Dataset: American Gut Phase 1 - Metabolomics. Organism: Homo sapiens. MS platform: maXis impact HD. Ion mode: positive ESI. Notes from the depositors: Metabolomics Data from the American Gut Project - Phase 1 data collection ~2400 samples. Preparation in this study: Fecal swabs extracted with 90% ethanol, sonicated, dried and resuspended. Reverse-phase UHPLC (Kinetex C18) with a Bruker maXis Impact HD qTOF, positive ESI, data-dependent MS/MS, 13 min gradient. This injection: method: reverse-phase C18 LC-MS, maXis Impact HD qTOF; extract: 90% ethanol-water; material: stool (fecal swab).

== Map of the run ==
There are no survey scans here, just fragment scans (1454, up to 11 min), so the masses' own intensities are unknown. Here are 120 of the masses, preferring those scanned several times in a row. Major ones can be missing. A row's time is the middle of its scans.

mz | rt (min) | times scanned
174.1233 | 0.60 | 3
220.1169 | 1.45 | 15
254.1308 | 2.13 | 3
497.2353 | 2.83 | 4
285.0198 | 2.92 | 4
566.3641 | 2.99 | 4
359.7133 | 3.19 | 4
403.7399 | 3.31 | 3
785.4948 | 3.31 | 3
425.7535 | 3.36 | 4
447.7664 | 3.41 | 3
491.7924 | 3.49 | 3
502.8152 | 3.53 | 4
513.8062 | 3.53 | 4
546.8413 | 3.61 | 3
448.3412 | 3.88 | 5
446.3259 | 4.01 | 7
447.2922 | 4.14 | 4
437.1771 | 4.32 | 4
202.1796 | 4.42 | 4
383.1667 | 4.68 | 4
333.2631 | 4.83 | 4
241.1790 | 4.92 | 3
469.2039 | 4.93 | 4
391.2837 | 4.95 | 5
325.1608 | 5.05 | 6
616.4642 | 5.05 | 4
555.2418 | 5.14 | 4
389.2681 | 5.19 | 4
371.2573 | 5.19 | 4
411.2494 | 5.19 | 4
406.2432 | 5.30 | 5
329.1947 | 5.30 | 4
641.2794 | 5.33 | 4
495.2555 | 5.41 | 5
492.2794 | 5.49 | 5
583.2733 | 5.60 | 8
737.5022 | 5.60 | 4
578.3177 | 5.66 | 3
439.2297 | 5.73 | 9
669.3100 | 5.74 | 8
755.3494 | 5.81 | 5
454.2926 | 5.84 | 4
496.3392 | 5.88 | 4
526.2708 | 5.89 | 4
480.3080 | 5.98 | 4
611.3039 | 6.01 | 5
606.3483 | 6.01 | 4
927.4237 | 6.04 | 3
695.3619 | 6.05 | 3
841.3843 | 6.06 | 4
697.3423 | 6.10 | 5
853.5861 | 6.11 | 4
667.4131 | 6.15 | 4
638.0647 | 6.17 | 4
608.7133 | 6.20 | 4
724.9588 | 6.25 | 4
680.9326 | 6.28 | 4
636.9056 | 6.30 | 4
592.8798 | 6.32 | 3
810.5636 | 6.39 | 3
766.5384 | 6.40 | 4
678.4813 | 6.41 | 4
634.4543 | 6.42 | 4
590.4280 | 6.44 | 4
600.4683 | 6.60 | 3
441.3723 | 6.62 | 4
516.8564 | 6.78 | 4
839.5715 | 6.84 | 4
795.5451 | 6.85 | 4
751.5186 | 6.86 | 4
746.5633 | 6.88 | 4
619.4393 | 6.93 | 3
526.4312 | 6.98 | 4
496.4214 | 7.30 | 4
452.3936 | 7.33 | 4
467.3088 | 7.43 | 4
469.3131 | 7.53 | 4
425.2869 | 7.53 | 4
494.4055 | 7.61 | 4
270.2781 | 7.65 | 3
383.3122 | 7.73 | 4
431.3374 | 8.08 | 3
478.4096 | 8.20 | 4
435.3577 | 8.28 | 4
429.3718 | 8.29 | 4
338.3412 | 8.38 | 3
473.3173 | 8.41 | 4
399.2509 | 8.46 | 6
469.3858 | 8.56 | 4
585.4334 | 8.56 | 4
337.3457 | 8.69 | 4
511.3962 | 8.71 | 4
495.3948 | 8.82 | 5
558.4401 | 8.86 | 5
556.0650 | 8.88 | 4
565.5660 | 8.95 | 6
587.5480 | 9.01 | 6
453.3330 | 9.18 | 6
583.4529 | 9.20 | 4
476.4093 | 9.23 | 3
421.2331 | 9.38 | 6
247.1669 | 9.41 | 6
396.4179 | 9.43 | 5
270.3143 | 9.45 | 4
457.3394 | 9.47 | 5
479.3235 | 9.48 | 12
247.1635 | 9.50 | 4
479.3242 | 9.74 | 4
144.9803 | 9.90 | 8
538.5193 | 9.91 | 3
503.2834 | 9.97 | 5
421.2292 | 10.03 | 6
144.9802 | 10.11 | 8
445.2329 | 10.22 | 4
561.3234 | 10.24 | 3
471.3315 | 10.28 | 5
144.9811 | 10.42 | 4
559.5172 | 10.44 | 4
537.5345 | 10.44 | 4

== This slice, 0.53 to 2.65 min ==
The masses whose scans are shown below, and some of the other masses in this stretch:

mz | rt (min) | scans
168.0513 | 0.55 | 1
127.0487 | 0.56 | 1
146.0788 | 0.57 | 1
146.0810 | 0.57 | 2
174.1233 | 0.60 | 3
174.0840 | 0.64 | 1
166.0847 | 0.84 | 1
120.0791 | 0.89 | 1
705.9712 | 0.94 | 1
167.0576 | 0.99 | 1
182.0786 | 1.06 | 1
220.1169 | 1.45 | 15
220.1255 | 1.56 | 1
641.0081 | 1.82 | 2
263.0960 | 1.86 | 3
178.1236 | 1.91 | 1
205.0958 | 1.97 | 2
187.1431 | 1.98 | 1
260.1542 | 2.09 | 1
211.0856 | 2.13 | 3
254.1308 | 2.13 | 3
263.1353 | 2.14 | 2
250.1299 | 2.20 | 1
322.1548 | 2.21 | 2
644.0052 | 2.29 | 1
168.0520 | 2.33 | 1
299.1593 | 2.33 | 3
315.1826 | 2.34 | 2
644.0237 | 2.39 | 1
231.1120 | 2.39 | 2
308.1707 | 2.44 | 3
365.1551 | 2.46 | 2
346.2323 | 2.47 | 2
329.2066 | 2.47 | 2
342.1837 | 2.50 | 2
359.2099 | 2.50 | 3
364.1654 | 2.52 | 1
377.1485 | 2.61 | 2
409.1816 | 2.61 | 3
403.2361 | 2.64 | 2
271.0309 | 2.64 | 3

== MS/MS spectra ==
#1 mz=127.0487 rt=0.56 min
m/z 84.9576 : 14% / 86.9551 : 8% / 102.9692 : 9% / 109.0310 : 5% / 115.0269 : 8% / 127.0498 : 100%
Likely inorganic or metal-containing ion. A better scan would help confirm this. Confidence 0.55.

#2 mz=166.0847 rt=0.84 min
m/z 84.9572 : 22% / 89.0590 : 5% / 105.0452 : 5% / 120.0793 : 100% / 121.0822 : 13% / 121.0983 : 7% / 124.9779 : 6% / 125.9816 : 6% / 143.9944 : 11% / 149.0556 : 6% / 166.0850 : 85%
Best ion formula, uncertain: C7H13NNaO2+. A better scan would help confirm this.

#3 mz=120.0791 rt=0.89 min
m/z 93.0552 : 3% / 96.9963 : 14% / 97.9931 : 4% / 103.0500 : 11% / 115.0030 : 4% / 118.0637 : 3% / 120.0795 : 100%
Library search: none. No formula scored well. By mass alone: 93.0552 C3H9O3+.

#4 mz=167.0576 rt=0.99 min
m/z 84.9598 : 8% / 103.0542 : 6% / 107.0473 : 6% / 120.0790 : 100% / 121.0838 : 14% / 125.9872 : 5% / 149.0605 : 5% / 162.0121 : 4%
Best ion formula, uncertain: C6H7N4O2+. Some main peaks are unassigned, so the spectrum may be mixed.

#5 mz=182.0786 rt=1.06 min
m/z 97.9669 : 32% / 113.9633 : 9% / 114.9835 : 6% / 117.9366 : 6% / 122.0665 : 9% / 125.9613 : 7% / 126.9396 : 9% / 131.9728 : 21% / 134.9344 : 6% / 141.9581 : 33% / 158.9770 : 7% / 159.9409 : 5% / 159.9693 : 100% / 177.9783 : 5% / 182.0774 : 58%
Likely inorganic or metal-containing ion. Confidence 0.80.

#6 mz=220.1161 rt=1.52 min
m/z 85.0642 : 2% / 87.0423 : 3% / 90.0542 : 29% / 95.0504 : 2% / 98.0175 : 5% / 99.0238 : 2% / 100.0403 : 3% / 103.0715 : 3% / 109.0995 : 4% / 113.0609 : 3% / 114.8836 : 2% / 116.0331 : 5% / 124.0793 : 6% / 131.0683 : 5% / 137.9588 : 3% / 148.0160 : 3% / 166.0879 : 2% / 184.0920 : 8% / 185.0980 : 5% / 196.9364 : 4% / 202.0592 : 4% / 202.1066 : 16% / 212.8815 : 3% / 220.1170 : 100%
Best ion formula, uncertain: C12H15N2O2+. What was isolated is the M+1 isotope of that ion.

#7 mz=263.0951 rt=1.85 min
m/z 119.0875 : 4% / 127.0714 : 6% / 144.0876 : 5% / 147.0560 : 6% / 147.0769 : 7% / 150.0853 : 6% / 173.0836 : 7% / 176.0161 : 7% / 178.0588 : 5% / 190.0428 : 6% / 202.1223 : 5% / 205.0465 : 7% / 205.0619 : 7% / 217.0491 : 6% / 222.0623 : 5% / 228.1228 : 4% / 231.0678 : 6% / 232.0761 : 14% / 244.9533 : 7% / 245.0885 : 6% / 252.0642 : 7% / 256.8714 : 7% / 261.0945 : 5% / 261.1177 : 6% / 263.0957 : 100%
Best ion formula, uncertain: C12H15N4OS+. A better scan would help confirm this.

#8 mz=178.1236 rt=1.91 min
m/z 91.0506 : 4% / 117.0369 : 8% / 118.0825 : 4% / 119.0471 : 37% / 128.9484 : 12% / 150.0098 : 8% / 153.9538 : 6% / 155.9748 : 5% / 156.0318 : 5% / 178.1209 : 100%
The ion is C11H16NO+. A better scan would help confirm this.

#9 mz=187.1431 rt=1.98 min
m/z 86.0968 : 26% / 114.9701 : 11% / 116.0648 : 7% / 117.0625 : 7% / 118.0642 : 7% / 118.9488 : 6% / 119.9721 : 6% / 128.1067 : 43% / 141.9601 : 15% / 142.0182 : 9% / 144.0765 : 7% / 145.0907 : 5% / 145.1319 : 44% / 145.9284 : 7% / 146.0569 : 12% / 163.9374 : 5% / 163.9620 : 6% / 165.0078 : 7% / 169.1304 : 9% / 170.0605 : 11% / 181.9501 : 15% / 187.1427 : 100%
Best ion formula, uncertain: C9H19N2O2+.

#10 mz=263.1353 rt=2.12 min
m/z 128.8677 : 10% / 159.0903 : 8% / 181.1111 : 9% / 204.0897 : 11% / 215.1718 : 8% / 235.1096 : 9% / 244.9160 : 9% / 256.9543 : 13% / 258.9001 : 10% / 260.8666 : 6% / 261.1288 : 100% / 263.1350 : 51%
Best ion formula, uncertain: C12H20N2NaO3+. This ion alone may not settle the call.

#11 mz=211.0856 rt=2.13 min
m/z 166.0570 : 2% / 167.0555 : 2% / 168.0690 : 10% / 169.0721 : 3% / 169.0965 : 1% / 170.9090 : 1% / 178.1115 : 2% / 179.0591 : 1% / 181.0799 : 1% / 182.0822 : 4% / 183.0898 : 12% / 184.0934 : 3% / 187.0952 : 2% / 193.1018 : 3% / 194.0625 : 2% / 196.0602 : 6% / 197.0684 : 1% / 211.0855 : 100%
The ion is C13H11N2O+. A better scan would help confirm this.

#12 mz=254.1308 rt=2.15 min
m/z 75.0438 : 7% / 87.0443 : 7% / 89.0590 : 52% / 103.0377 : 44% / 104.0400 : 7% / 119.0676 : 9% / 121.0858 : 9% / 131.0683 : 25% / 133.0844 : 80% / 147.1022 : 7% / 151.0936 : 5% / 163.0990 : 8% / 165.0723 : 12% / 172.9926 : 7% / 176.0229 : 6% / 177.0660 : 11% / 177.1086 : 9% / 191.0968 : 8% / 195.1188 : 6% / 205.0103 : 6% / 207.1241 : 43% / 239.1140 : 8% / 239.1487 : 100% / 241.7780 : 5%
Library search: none. No formula scored well.

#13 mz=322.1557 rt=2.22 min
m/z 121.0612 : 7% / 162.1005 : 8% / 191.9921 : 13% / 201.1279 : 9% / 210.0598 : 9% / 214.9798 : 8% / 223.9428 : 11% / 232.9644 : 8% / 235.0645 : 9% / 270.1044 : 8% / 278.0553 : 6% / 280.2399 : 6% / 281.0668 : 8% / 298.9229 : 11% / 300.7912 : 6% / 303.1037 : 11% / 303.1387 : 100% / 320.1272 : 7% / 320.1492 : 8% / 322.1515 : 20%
Best ion formula, uncertain: C19H20N3O2+. A better scan would help confirm this.

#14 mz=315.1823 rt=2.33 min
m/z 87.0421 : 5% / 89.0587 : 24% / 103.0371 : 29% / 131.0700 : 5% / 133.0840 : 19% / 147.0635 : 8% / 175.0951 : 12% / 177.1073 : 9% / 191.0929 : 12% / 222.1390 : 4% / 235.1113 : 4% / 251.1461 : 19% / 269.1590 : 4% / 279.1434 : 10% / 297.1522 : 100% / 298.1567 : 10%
Reads as magnesium adduct ion (MgC15H31O3S+). Confidence 0.50.

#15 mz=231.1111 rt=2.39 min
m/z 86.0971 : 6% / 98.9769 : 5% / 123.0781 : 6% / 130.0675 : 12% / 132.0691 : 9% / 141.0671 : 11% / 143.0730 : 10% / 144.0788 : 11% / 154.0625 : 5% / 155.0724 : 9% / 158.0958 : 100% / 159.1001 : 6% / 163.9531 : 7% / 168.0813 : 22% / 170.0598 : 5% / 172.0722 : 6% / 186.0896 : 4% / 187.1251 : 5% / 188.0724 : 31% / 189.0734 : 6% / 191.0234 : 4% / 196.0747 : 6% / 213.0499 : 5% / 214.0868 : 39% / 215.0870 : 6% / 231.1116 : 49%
Tentatively Tetrahydroharman-3-carboxylic acid, CC1NC(C(=O)O)Cc2c1[nH]c1ccccc21 (C13H14N2O2, [M+H]+). A better scan would help confirm this. Confidence 0.62.
Peak formulas, by exact mass:
  158.0958: C11H12N+
  168.0813: C12H10N+
  170.0598: C11H8NO+
  196.0747: C13H10NO+
  214.0868: C13H12NO2+
  231.1116: C13H15N2O2+ (precursor)
Candidates for C13H14N2O2 [M+H]+, with the chance of each:
  Tetrahydroharman-3-carboxylic acid, CC1NC(C(=O)O)Cc2c1[nH]c1ccccc21: 62%
  none of these: 38%

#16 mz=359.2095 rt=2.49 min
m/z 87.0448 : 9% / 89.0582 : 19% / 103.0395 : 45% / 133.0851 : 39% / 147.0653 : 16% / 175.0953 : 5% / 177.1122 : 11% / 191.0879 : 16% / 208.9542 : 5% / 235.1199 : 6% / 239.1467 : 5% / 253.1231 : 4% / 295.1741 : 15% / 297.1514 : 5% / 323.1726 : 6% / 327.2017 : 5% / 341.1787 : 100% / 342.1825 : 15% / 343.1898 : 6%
Reads as magnesium adduct ion (MgC17H35O4S+). Confidence 0.81.

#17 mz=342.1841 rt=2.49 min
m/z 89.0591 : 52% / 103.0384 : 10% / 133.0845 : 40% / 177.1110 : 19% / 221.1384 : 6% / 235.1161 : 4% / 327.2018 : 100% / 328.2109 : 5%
Reads as magnesium adduct ion (MgC18H28N3S+). Confidence 0.64.

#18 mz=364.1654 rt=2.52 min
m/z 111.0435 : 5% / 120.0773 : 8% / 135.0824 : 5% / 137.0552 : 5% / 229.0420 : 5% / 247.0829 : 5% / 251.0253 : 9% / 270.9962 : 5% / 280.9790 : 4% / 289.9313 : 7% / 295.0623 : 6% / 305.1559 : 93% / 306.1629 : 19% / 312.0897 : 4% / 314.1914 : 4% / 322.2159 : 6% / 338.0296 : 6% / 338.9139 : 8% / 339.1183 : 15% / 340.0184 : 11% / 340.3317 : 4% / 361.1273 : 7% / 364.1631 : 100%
Best ion formula, uncertain: C21H22N3O3+.

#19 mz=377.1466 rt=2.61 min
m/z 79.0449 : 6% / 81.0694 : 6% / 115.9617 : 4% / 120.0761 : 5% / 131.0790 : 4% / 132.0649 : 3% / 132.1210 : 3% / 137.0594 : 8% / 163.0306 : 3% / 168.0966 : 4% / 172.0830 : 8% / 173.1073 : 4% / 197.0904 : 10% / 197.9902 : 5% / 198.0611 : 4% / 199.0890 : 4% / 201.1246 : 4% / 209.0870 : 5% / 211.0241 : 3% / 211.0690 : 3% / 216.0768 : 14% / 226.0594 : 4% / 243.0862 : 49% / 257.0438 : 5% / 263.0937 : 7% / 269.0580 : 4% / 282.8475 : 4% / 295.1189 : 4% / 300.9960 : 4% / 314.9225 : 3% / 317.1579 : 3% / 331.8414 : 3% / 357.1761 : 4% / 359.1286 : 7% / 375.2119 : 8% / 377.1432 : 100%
Tentatively Riboflavin, Cc1cc2nc3c(=O)[nH]c(=O)nc-3n(CC(O)C(O)C(O)CO)c2cc1C (C17H20N4O6, [M+H]+). Confidence 0.58. Likely class: Pteridines and derivatives.
Peak formulas, by exact mass:
  81.0694: C6H9+
  120.0761: C3H10N3O2+
  132.0649: C5H10NO3+
  137.0594: C8H9O2+
  168.0966: C4H14N3O4+
  173.1073: C11H13N2+
  209.0870: C5H13N4O5+
  211.0241: C9H7O6+
  216.0768: C11H10N3O2+
  226.0594: C12H8N3O2+
  257.0438: C14H9O5+
  263.0937: C15H11N4O+
  295.1189: C16H15N4O2+
  377.1432: C17H21N4O6+ (precursor)
Candidates for C17H20N4O6 [M+H]+, with the chance of each:
  Riboflavin, Cc1cc2nc3c(=O)[nH]c(=O)nc-3n(CC(O)C(O)C(O)CO)c2cc1C: 58%
  Cc1ccc2c(nc3c(=O)[nH]c(=O)nc-3n2CC(O)C(O)C(O)CO)c1C: 8%
  none of these: 34%

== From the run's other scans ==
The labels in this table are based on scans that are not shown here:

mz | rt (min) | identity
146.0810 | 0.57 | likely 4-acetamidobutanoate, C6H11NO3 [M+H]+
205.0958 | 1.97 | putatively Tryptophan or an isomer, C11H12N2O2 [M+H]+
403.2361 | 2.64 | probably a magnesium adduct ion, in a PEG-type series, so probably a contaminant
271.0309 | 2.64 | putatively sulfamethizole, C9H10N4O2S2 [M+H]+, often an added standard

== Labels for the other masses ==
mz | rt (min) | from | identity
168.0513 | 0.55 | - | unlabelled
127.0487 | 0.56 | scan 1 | probably an inorganic or metal-containing ion
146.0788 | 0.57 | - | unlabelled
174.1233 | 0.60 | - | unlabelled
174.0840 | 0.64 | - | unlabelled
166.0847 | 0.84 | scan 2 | tentatively C7H13NNaO2+
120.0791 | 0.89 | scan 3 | unlabelled
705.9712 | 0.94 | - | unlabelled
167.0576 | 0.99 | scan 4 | tentatively C6H7N4O2+ (the spectrum may be mixed)
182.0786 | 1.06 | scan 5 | probably an inorganic or metal-containing ion
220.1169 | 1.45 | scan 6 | perhaps an isotope peak of C12H15N2O2+
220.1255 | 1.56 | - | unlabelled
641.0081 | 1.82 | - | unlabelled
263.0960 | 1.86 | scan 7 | tentatively C12H15N4OS+
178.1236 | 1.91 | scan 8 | probably C11H16NO+
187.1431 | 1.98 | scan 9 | tentatively C9H19N2O2+
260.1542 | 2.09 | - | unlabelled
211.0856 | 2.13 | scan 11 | probably C13H11N2O+
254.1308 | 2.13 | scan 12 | unlabelled
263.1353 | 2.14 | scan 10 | tentatively C12H20N2NaO3+
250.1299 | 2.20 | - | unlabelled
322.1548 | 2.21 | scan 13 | tentatively C19H20N3O2+
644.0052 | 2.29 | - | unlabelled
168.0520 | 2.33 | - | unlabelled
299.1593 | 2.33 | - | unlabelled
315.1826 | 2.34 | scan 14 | probably a magnesium adduct ion, in a PEG-type series, so probably a contaminant
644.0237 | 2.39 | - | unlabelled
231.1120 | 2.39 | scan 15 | tentatively Tetrahydroharman-3-carboxylic acid, C13H14N2O2 [M+H]+
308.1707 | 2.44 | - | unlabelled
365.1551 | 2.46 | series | probably an ethoxylated polymer, one of a series with steps of C2H4O
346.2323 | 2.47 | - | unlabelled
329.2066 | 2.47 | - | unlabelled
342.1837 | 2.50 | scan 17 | probably a magnesium adduct ion
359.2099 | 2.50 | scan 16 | probably a magnesium adduct ion, in a PEG-type series, so probably a contaminant
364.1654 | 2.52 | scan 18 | tentatively C21H22N3O3+
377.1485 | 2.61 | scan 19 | tentatively Riboflavin, C17H20N4O6 [M+H]+
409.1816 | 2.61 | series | probably an ethoxylated polymer, one of a series with steps of C2H4O